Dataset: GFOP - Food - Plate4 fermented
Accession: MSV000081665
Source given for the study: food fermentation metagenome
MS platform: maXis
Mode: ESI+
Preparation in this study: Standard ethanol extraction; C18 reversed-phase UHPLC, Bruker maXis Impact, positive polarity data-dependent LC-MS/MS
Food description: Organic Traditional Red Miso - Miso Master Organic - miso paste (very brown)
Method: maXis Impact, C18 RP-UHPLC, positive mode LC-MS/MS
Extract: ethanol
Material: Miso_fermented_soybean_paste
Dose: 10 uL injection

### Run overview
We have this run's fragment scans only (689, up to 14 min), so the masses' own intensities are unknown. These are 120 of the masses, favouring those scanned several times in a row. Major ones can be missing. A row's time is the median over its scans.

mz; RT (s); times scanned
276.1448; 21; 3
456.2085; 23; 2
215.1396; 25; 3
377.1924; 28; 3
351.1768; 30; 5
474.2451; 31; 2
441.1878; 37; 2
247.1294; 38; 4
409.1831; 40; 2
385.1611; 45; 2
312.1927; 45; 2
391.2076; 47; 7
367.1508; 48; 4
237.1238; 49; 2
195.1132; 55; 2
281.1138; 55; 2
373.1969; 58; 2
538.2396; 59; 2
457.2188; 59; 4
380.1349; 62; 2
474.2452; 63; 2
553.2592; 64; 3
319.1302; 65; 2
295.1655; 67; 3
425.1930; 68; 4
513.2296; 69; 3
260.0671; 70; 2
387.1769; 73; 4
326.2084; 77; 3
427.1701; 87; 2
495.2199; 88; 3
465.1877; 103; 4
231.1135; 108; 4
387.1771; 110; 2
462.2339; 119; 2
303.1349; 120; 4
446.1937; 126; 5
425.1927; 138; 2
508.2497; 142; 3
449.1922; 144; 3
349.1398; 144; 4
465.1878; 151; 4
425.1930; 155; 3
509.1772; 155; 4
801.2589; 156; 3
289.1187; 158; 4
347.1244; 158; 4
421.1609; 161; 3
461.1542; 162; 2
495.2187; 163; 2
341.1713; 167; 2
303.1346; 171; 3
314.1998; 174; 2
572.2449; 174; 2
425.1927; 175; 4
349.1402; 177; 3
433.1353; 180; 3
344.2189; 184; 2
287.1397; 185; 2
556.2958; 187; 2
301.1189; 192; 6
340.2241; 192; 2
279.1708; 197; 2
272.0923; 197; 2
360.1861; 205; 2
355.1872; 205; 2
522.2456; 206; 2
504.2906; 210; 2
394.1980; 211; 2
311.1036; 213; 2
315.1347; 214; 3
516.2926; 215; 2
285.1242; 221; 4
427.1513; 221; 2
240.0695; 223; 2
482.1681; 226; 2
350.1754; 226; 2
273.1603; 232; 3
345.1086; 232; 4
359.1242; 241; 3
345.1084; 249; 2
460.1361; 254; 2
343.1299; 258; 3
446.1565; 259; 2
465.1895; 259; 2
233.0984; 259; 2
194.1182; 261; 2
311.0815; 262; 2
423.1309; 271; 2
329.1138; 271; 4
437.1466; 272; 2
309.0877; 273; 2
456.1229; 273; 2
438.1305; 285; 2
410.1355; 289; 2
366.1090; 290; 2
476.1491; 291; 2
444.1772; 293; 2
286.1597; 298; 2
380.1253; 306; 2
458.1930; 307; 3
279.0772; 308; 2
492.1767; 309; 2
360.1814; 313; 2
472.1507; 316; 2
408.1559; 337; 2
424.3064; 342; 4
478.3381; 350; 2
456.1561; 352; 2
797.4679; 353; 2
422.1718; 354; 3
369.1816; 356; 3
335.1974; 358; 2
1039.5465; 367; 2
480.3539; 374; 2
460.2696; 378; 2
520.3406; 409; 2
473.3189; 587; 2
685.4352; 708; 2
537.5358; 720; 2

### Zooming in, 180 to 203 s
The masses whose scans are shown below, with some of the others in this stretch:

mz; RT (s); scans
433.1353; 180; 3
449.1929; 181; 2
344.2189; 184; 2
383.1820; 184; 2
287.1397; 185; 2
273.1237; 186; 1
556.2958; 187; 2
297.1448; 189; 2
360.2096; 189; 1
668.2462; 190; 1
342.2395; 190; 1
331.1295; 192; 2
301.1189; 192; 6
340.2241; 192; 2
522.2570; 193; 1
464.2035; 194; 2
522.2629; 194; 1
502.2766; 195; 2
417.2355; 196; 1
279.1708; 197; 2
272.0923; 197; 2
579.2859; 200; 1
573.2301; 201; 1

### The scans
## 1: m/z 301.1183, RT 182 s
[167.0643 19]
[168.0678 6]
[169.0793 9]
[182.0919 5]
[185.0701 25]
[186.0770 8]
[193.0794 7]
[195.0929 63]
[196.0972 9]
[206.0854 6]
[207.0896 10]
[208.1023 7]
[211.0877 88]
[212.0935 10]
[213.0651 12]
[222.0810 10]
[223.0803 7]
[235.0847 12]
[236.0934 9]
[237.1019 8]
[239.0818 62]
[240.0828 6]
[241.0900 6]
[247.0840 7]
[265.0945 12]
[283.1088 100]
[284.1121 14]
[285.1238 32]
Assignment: [M+H]+ of C16H16N2O4; best candidate, uncertain: 3,4,5-trihydroxy-1-(9H-pyrido[3,4-b]indol-1-yl)pentan-1-one, O=C(CC(O)C(O)CO)c1nccc2c1[nH]c1ccccc12. Class: Harmala alkaloids.
Assigned peaks:
- m/z 186.0770 C8H12NO4+
- m/z 195.0929 C13H11N2+
- m/z 211.0877 C13H11N2O+ (loss of C3H6O3)
- m/z 235.0847 C12H13NO4+•
- m/z 236.0934 C12H14NO4+ (loss of C4H3N)
- m/z 239.0818 C14H11N2O2+ (loss of C2H6O2)
- m/z 283.1088 C16H15N2O3+ (loss of H2O)
Structure candidates for C16H16N2O4 [M+H]+, most likely first:
- 3,4,5-trihydroxy-1-(9H-pyrido[3,4-b]indol-1-yl)pentan-1-one, O=C(CC(O)C(O)CO)c1nccc2c1[nH]c1ccccc12 0.52
- something else 0.48

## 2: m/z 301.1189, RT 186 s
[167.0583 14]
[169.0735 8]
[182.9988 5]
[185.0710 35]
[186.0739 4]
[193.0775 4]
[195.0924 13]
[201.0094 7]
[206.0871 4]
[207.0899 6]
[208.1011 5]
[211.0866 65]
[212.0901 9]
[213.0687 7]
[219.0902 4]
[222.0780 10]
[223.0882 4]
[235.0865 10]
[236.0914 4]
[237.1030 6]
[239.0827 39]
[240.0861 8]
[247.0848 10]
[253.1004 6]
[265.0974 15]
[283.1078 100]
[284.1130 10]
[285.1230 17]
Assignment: [M+H]+ of C16H16N2O4; best candidate, uncertain: 3,4,5-trihydroxy-1-(9H-pyrido[3,4-b]indol-1-yl)pentan-1-one, O=C(CC(O)C(O)CO)c1nccc2c1[nH]c1ccccc12. Class: Harmala alkaloids.
Assigned peaks:
- m/z 167.0583 C8H9NO3+•
- m/z 185.0710 C11H9N2O+
- m/z 195.0924 C13H11N2+
- m/z 211.0866 C13H11N2O+ (loss of C3H6O3)
- m/z 235.0865 C15H11N2O+
- m/z 237.1030 C15H13N2O+ (loss of CH2O2 + H2O)
- m/z 239.0827 C14H11N2O2+ (loss of C2H6O2)
- m/z 265.0974 C16H13N2O2+ (loss of 2 H2O)
- m/z 283.1078 C16H15N2O3+ (loss of H2O)
Structure candidates for C16H16N2O4 [M+H]+, most likely first:
- 3,4,5-trihydroxy-1-(9H-pyrido[3,4-b]indol-1-yl)pentan-1-one, O=C(CC(O)C(O)CO)c1nccc2c1[nH]c1ccccc12 0.52
- something else 0.48

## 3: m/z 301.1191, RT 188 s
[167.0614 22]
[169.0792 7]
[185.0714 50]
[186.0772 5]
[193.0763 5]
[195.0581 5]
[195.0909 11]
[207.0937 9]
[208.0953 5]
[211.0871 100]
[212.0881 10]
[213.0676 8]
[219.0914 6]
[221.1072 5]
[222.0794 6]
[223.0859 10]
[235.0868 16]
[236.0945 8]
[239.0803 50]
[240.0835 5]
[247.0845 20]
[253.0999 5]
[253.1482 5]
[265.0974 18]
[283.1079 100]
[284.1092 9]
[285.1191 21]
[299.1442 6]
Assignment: [M+H]+ of C16H16N2O4; best candidate, uncertain: 3,4,5-trihydroxy-1-(9H-pyrido[3,4-b]indol-1-yl)pentan-1-one, O=C(CC(O)C(O)CO)c1nccc2c1[nH]c1ccccc12. Class: Harmala alkaloids.
Assigned peaks:
- m/z 167.0614 C11H7N2+
- m/z 185.0714 C11H9N2O+
- m/z 193.0763 C13H9N2+
- m/z 211.0871 C13H11N2O+ (loss of C3H6O3)
- m/z 219.0914 C15H11N2+
- m/z 221.1072 C15H13N2+ (loss of CH4O4)
- m/z 235.0868 C15H11N2O+
- m/z 247.0845 C13H13NO4+•
- m/z 265.0974 C16H13N2O2+ (loss of 2 H2O)
- m/z 283.1079 C16H15N2O3+ (loss of H2O)
Structure candidates for C16H16N2O4 [M+H]+, most likely first:
- 3,4,5-trihydroxy-1-(9H-pyrido[3,4-b]indol-1-yl)pentan-1-one, O=C(CC(O)C(O)CO)c1nccc2c1[nH]c1ccccc12 0.53
- something else 0.47

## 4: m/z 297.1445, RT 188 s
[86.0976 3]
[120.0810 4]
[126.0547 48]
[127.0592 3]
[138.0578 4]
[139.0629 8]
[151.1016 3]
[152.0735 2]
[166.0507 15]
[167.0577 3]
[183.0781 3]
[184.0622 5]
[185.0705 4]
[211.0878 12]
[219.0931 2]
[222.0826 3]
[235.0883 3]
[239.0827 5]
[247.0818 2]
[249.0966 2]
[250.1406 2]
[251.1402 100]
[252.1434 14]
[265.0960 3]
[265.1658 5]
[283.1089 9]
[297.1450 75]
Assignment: Tentative composition C14H21N2O5+. Class: Carboxylic acids and derivatives.
Assigned peaks:
- m/z 120.0810 C8H10N+
- m/z 126.0547 C6H8NO2+
- m/z 166.0507 C8H8NO3+
- m/z 211.0878 C13H11N2O+
- m/z 251.1402 C13H19N2O3+ (loss of CH2O2)
- m/z 297.1450 precursor

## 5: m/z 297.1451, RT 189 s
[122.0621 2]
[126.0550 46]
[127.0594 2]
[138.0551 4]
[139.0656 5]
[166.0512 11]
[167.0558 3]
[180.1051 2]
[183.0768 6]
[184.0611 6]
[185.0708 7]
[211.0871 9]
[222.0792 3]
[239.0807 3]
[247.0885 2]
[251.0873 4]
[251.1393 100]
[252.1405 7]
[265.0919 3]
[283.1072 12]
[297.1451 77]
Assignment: Tentative composition C14H21N2O5+. Class: Carboxylic acids and derivatives.
Assigned peaks:
- m/z 126.0550 C6H8NO2+
- m/z 166.0512 C8H8NO3+
- m/z 183.0768 C8H11N2O3+
- m/z 184.0611 C8H10NO4+
- m/z 185.0708 C11H9N2O+
- m/z 211.0871 C13H11N2O+
- m/z 251.1393 C13H19N2O3+ (loss of CH2O2)
- m/z 297.1451 precursor

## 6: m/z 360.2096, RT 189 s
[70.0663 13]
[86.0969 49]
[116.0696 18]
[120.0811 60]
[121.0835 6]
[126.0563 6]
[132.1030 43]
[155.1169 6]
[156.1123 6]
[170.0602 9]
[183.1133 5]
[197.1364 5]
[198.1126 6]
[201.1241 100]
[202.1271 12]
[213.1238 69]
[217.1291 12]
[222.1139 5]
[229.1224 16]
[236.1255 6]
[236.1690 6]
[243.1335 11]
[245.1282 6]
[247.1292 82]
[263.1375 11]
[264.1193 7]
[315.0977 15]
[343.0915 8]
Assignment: By mass alone: 120.0811 C8H10N+, 86.0969 C5H12N+. Often a marker: 120.0811 (phenylalanine immonium), 86.0969 (leucine or isoleucine immonium); isomers are possible.

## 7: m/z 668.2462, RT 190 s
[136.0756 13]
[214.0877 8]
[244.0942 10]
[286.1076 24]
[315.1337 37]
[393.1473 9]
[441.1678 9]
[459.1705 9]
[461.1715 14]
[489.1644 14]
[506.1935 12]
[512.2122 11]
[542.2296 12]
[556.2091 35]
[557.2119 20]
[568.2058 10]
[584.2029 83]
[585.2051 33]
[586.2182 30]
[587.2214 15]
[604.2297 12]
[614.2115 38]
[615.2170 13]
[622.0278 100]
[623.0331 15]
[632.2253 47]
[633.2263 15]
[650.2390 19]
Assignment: Losses from the precursor: 2 H2O to 632.2253, CH2O2 + H2O to 604.2297, C6H10O5 to 506.1935.

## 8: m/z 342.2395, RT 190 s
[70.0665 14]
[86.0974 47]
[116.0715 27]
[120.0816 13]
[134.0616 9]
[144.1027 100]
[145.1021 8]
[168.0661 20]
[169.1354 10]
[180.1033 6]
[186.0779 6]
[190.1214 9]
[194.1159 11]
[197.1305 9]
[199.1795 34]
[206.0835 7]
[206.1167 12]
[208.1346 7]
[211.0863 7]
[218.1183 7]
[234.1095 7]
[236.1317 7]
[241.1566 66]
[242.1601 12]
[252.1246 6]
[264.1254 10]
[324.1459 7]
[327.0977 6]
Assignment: Ion C17H32N3O4+, likely [M+H]+ of C17H31N3O4; structure open.
Assigned peaks:
- m/z 86.0974 C5H12N+
- m/z 116.0715 C5H10NO2+
- m/z 120.0816 C8H10N+
- m/z 144.1027 C7H14NO2+
- m/z 145.1021 C11H13+
- m/z 168.0661 C8H10NO3+
- m/z 180.1033 C10H14NO2+
- m/z 208.1346 C12H18NO2+
Structure candidates for C17H31N3O4 [M+H]+, most likely first:
- Leu-Ile-Pro, CCC(C)C(NC(=O)C(N)CC(C)C)C(=O)N1CCCC1C(=O)O 0.14
- Ile-Leu-Pro, CCC(C)C(N)C(=O)NC(CC(C)C)C(=O)N1CCCC1C(=O)O 0.13
- Leu-Leu-Pro, CC(C)CC(N)C(=O)NC(CC(C)C)C(=O)N1CCCC1C(=O)O 0.13
- Ile-Ile-Pro, CCC(C)C(N)C(=O)NC(C(=O)N1CCCC1C(=O)O)C(C)CC 0.13
- something else 0.47

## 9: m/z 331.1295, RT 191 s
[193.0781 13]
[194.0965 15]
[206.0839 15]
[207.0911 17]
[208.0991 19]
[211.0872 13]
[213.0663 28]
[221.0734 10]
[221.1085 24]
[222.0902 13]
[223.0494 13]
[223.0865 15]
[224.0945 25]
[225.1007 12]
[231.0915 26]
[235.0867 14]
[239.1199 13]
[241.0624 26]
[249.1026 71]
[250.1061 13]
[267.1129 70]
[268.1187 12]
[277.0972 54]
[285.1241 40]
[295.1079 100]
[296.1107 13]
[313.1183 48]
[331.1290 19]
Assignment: Ion C17H19N2O5+, likely [M+H]+ of C17H18N2O5; structure open. Class: Harmala alkaloids.
Assigned peaks:
- m/z 194.0965 C14H12N+
- m/z 206.0839 C14H10N2+•
- m/z 211.0872 C13H11N2O+
- m/z 213.0663 C12H9N2O2+
- m/z 221.1085 C15H13N2+
- m/z 222.0902 C12H14O4+•
- m/z 223.0865 C14H11N2O+
- m/z 224.0945 C14H12N2O+•
- m/z 231.0915 C16H11N2+
- m/z 235.0867 C15H11N2O+
- m/z 241.0624 C13H9N2O3+ (loss of C4H10O2)
- m/z 249.1026 C16H13N2O+
- m/z 267.1129 C16H15N2O2+ (loss of CH2O2 + H2O)
- m/z 277.0972 C17H13N2O2+ (loss of 3 H2O)
- m/z 285.1241 C16H17N2O3+ (loss of CH2O2)
- m/z 295.1079 C17H15N2O3+ (loss of 2 H2O)
- m/z 313.1183 C17H17N2O4+ (loss of H2O)
- m/z 331.1290 precursor

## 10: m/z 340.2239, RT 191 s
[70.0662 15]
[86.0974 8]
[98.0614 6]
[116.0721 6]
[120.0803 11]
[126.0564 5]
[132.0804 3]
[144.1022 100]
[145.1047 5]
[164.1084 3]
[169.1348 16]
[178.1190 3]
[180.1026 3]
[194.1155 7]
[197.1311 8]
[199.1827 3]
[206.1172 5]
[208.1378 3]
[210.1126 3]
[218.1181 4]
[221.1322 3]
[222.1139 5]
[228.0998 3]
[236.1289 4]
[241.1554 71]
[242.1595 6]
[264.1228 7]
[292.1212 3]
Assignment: Ion C17H30N3O4+, likely [M+H]+ of C17H29N3O4; structure open.
Assigned peaks:
- m/z 70.0662 C4H8N+
- m/z 86.0974 C5H12N+
- m/z 120.0803 C8H10N+
- m/z 144.1022 C7H14NO2+
- m/z 169.1348 C9H17N2O+
- m/z 222.1139 C12H16NO3+
- m/z 241.1554 C12H21N2O3+ (loss of C5H9NO)

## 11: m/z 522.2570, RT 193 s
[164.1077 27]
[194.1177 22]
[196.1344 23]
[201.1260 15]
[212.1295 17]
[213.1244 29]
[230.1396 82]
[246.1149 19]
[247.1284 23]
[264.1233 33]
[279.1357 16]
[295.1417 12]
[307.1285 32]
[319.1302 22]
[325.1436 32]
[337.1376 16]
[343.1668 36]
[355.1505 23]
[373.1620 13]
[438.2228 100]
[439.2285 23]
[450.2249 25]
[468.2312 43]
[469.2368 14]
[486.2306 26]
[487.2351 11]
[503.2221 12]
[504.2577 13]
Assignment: By mass alone: 164.1077 C10H14NO+.

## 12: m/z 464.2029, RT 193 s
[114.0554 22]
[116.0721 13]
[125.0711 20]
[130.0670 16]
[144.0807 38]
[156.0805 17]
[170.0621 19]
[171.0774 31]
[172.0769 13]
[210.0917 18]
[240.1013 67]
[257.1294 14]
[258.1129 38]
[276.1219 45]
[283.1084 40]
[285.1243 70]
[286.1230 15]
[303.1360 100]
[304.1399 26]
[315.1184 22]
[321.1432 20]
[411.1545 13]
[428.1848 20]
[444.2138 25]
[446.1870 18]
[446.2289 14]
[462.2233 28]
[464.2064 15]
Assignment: Ion C22H30N3O8+, likely [M+H]+ of C22H29N3O8; structure open.
Assigned peaks:
- m/z 114.0554 C5H8NO2+
- m/z 125.0711 C6H9N2O+
- m/z 144.0807 C10H10N+
- m/z 156.0805 C11H10N+
- m/z 171.0774 C7H11N2O3+
- m/z 172.0769 C11H10NO+
- m/z 210.0917 C14H12NO+
- m/z 257.1294 C15H17N2O2+
- m/z 258.1129 C15H16NO3+
- m/z 283.1084 C16H15N2O3+
- m/z 285.1243 C16H17N2O3+
- m/z 286.1230 C20H16NO+
- m/z 303.1360 C16H19N2O4+
- m/z 464.2064 precursor
Structure candidates for C22H29N3O8 [M+H]+, most likely first:
- O=C(CNC(Cc1c[nH]c2ccccc12)C(=O)N1CCCC1C(=O)O)C(O)C(O)C(O)CO (in silico) 0.08
- NC(Cc1cn(C2OC(CO)C(O)C(O)C2O)c2ccccc12)C(=O)N1CCCC1C(=O)O (in silico) 0.03
- something else 0.89

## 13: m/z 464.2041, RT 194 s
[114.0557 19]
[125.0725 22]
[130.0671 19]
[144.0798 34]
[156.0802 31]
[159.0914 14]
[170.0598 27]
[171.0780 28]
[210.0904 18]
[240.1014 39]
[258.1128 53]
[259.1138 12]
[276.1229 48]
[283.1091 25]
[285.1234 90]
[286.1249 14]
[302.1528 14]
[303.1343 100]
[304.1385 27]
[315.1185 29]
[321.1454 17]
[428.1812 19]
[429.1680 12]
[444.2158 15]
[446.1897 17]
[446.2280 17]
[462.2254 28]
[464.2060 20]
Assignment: Ion C22H30N3O8+, likely [M+H]+ of C22H29N3O8; structure open.

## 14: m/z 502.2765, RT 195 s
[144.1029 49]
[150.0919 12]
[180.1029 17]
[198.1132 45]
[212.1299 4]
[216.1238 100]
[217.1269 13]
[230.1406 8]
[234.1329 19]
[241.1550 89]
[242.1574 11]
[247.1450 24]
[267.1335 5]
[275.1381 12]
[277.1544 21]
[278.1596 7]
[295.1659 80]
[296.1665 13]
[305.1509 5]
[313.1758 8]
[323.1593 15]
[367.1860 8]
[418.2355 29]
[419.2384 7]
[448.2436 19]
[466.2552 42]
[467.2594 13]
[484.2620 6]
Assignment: Losses from the precursor: 2 H2O to 466.2552. By mass alone: 150.0919 C9H12NO+, 144.1029 C7H14NO2+.

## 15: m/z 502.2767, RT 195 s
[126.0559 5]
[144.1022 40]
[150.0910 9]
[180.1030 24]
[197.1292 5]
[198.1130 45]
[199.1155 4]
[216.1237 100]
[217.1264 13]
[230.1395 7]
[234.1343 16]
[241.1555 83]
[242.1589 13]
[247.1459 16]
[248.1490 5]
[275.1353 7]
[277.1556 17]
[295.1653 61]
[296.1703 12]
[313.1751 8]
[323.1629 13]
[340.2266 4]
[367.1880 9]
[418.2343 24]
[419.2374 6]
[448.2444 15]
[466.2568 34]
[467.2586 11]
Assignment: Losses from the precursor: 2 H2O to 466.2568, 3 H2O to 448.2444. By mass alone: 144.1022 C7H14NO2+, 126.0559 C6H8NO2+.

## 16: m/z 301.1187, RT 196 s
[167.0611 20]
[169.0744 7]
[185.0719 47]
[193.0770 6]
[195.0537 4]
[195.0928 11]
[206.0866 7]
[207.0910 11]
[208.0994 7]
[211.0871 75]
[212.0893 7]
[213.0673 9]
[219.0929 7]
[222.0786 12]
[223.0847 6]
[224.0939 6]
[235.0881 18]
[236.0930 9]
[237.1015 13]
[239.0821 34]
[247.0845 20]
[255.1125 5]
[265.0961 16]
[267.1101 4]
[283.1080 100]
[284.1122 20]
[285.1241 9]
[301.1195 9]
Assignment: [M+H]+ of C16H16N2O4; best candidate, uncertain: 3,4,5-trihydroxy-1-(9H-pyrido[3,4-b]indol-1-yl)pentan-1-one, O=C(CC(O)C(O)CO)c1nccc2c1[nH]c1ccccc12. Class: Harmala alkaloids.
Assigned peaks:
- m/z 167.0611 C11H7N2+
- m/z 185.0719 C11H9N2O+
- m/z 193.0770 C13H9N2+
- m/z 195.0928 C13H11N2+
- m/z 211.0871 C13H11N2O+ (loss of C3H6O3)
- m/z 213.0673 C12H9N2O2+ (loss of C4H8O2)
- m/z 219.0929 C15H11N2+
- m/z 222.0786 C14H10N2O+•
- m/z 235.0881 C15H11N2O+
- m/z 236.0930 C12H14NO4+ (loss of C4H3N)
- m/z 239.0821 C14H11N2O2+ (loss of C2H6O2)
- m/z 247.0845 C13H13NO4+•
- m/z 283.1080 C16H15N2O3+ (loss of H2O)
- m/z 301.1195 precursor
Structure candidates for C16H16N2O4 [M+H]+, most likely first:
- 3,4,5-trihydroxy-1-(9H-pyrido[3,4-b]indol-1-yl)pentan-1-one, O=C(CC(O)C(O)CO)c1nccc2c1[nH]c1ccccc12 0.52
- something else 0.48

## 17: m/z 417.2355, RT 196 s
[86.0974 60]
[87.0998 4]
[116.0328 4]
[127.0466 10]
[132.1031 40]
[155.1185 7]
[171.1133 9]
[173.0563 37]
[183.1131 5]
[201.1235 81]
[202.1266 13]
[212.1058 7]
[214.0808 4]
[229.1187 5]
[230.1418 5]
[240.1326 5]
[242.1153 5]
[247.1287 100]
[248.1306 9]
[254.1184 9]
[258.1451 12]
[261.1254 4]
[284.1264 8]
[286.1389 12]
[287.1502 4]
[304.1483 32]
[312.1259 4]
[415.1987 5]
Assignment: Ion C18H33N4O7+, likely [M+H]+ of C18H32N4O7; structure open.
Assigned peaks:
- m/z 86.0974 C5H12N+
- m/z 132.1031 C6H14NO2+
- m/z 155.1185 C8H15N2O+
- m/z 171.1133 C8H15N2O2+
- m/z 173.0563 C6H9N2O4+
- m/z 183.1131 C9H15N2O2+
- m/z 201.1235 C9H17N2O3+
- m/z 229.1187 C10H17N2O4+
- m/z 247.1287 C10H19N2O5+
- m/z 254.1184 C16H16NO2+
- m/z 258.1451 C11H20N3O4+

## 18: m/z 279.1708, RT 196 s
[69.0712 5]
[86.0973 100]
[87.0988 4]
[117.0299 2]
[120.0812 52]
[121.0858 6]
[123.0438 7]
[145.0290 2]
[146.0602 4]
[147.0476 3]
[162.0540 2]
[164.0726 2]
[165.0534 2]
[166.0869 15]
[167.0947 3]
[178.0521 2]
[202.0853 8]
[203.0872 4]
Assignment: Tentatively H-Leu-Phe-OH, CC(C)CC(N)C(=O)NC(Cc1ccccc1)C(=O)O or a related isomer (C15H22N2O3, [M+H]+). Class: Carboxylic acids and derivatives.
Assigned peaks:
- m/z 86.0973 C5H12N+
- m/z 120.0812 C8H10N+
- m/z 123.0438 C7H7O2+
- m/z 146.0602 C9H8NO+
- m/z 166.0869 C9H12NO2+

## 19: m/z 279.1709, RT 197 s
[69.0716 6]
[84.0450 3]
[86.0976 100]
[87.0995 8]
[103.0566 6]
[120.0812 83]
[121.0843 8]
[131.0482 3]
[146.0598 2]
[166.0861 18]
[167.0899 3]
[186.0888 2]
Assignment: Tentatively H-Phe-Leu-OH, CC(C)CC(NC(=O)C(N)Cc1ccccc1)C(=O)O or a related isomer (C15H22N2O3, [M+H]+). Class: Carboxylic acids and derivatives. A better scan would help confirm this.
Assigned peaks:
- m/z 86.0976 C5H12N+
- m/z 120.0812 C8H10N+
- m/z 166.0861 C9H12NO2+

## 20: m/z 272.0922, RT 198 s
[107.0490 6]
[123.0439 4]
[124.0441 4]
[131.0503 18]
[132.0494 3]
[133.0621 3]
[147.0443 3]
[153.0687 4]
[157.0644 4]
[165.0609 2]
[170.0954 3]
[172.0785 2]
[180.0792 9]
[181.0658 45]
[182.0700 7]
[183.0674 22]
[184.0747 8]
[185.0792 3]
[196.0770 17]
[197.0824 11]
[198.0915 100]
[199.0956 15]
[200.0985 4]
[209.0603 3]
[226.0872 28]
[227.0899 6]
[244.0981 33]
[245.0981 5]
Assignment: Ion C15H14NO4+, likely [M+H]+ of C15H13NO4; structure open.
Assigned peaks:
- m/z 107.0490 C7H7O+
- m/z 131.0503 C9H7O+
- m/z 157.0644 C11H9O+
- m/z 181.0658 C13H9O+ (loss of C2H5NO3)
- m/z 183.0674 C12H9NO+•
- m/z 196.0770 C13H10NO+ (loss of C2H4O3)
- m/z 198.0915 C13H12NO+ (loss of C2H2O3)
- m/z 226.0872 C14H12NO2+ (loss of CH2O2)
- m/z 244.0981 C14H14NO3+ (loss of CO)

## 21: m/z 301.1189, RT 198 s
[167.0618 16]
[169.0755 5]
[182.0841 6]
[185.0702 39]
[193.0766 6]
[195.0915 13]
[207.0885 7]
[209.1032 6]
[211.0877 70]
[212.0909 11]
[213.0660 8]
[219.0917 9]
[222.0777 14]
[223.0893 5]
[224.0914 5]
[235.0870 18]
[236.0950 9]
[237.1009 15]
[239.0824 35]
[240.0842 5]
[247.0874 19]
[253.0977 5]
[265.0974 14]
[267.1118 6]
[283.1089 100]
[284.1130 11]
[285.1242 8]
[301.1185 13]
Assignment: [M+H]+ of C16H16N2O4; best candidate, uncertain: 3,4,5-trihydroxy-1-(9H-pyrido[3,4-b]indol-1-yl)pentan-1-one, O=C(CC(O)C(O)CO)c1nccc2c1[nH]c1ccccc12. Class: Harmala alkaloids.
Assigned peaks:
- m/z 167.0618 C11H7N2+
- m/z 193.0766 C13H9N2+
- m/z 195.0915 C13H11N2+
- m/z 211.0877 C13H11N2O+ (loss of C3H6O3)
- m/z 213.0660 C12H9N2O2+ (loss of C4H8O2)
- m/z 219.0917 C15H11N2+
- m/z 222.0777 C11H12NO4+ (loss of C5H5N)
- m/z 235.0870 C15H11N2O+
- m/z 237.1009 C12H15NO4+•
- m/z 239.0824 C14H11N2O2+ (loss of C2H6O2)
- m/z 247.0874 C16H11N2O+ (loss of 3 H2O)
- m/z 253.0977 C15H13N2O2+ (loss of CH4O2)
- m/z 265.0974 C16H13N2O2+ (loss of 2 H2O)
- m/z 283.1089 C16H15N2O3+ (loss of H2O)
- m/z 301.1185 precursor
Structure candidates for C16H16N2O4 [M+H]+, most likely first:
- 3,4,5-trihydroxy-1-(9H-pyrido[3,4-b]indol-1-yl)pentan-1-one, O=C(CC(O)C(O)CO)c1nccc2c1[nH]c1ccccc12 0.52
- something else 0.48

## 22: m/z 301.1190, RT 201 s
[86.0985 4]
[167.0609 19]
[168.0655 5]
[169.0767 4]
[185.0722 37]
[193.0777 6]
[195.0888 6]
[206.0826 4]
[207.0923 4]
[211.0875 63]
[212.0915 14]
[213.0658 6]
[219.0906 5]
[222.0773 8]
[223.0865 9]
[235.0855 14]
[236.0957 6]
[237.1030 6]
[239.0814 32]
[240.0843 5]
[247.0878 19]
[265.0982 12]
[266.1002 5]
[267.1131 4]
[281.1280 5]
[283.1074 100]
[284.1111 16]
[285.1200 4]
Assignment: Composition C16H17N2O4+; not identified further. Class: Harmala alkaloids.
Assigned peaks:
- m/z 167.0609 C11H7N2+
- m/z 169.0767 C11H9N2+
- m/z 185.0722 C11H9N2O+
- m/z 206.0826 C11H12NO3+ (loss of C5H5NO)
- m/z 207.0923 C14H11N2+ (loss of C2H6O4)
- m/z 211.0875 C13H11N2O+ (loss of C3H6O3)
- m/z 213.0658 C12H9N2O2+ (loss of C4H8O2)
- m/z 222.0773 C11H12NO4+ (loss of C5H5N)
- m/z 223.0865 C14H11N2O+ (loss of C2H6O3)
- m/z 235.0855 C12H13NO4+•
- m/z 237.1030 C15H13N2O+ (loss of CH2O2 + H2O)
- m/z 239.0814 C14H11N2O2+ (loss of C2H6O2)
- m/z 247.0878 C16H11N2O+ (loss of 3 H2O)
- m/z 265.0982 C16H13N2O2+ (loss of 2 H2O)

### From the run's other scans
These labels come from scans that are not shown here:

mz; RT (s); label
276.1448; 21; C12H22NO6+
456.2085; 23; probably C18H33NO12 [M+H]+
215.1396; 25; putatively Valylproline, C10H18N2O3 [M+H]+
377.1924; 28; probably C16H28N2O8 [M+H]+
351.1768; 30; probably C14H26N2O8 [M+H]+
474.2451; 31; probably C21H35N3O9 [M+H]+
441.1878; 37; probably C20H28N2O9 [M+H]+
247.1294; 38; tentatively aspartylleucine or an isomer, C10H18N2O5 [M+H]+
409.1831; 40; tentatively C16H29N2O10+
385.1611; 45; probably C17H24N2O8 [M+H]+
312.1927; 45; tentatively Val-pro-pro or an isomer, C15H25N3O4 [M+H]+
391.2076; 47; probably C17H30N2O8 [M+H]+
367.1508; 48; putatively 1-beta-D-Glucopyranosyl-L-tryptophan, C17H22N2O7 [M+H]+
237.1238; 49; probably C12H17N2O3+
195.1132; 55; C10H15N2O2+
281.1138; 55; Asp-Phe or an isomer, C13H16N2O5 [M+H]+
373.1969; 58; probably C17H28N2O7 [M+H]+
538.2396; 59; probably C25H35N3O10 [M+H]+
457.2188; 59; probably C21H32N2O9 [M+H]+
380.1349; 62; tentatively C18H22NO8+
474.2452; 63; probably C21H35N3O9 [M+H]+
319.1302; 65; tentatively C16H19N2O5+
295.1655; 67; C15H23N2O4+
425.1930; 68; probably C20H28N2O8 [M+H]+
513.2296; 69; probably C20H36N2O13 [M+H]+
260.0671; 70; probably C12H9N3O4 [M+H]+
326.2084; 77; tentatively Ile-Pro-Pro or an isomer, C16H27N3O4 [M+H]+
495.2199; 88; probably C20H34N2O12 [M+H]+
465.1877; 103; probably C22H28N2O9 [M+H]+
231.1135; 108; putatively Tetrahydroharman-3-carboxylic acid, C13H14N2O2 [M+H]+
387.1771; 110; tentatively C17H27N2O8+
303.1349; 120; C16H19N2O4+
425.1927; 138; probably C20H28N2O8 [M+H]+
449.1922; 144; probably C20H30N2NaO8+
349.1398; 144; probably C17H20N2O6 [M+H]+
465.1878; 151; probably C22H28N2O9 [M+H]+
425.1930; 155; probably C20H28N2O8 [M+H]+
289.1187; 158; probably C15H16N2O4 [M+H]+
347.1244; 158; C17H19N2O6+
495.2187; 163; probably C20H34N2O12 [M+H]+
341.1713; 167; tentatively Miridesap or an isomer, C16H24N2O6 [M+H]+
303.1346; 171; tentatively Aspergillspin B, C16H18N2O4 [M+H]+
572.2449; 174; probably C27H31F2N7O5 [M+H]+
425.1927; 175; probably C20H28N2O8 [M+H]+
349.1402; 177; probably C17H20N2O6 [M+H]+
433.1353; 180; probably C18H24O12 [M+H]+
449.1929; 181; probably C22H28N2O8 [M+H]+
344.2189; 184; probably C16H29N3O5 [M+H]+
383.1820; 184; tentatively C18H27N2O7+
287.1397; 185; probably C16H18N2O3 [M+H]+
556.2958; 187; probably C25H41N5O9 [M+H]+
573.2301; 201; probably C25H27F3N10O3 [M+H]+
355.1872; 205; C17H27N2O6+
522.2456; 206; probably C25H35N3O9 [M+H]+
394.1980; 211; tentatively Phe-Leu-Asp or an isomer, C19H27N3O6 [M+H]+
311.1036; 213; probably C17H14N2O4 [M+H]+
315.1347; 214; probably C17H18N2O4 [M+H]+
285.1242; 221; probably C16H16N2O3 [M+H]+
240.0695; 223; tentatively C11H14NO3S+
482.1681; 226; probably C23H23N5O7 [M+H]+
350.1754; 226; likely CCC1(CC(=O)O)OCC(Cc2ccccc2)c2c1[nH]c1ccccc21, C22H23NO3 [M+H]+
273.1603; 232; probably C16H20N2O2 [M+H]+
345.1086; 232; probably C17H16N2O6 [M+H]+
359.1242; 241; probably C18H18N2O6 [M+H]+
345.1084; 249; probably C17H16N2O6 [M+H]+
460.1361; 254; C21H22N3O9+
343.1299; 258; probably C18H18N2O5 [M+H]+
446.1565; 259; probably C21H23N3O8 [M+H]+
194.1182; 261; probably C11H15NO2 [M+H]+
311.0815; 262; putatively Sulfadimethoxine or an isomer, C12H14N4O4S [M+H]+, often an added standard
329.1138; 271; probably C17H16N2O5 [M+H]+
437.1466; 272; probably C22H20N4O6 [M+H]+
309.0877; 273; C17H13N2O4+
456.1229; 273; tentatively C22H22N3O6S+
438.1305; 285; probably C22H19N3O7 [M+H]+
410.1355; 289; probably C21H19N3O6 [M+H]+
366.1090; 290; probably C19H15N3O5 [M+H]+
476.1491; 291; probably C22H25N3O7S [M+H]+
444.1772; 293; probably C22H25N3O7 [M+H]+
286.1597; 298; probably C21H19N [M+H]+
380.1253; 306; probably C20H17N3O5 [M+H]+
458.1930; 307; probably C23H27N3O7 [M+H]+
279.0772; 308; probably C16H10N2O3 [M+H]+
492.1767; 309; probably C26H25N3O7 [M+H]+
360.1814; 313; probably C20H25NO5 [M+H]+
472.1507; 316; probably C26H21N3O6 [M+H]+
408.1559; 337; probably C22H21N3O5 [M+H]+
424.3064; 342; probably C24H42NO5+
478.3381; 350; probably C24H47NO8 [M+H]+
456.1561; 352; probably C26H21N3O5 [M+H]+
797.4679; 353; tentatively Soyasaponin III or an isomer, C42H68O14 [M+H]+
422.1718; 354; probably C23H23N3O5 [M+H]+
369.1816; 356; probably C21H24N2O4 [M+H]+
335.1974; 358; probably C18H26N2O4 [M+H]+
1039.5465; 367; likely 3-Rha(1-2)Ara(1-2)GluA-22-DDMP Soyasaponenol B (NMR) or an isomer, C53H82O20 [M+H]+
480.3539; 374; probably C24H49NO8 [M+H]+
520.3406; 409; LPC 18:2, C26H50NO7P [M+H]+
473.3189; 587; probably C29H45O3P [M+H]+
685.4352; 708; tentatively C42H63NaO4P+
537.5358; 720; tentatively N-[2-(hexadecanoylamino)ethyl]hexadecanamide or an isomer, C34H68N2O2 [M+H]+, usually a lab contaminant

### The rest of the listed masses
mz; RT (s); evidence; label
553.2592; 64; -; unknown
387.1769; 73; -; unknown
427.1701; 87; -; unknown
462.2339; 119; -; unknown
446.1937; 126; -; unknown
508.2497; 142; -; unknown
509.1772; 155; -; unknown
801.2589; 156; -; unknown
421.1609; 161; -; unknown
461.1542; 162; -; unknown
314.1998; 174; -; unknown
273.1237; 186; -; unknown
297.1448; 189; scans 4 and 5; tentatively C14H21N2O5+
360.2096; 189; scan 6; unknown
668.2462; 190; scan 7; unknown
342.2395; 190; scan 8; probably C17H31N3O4 [M+H]+
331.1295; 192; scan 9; probably C17H18N2O5 [M+H]+
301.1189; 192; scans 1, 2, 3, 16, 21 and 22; tentatively 3,4,5-trihydroxy-1-(9H-pyrido[3,4-b]indol-1-yl)pentan-1-one, C16H16N2O4 [M+H]+
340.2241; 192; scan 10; probably C17H29N3O4 [M+H]+
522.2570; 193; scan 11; unknown
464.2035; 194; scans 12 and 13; probably C22H29N3O8 [M+H]+
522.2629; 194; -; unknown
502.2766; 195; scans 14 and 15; unknown
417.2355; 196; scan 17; probably C18H32N4O7 [M+H]+
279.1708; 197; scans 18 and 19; tentatively H-Leu-Phe-OH or an isomer, C15H22N2O3 [M+H]+
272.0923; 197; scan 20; probably C15H13NO4 [M+H]+
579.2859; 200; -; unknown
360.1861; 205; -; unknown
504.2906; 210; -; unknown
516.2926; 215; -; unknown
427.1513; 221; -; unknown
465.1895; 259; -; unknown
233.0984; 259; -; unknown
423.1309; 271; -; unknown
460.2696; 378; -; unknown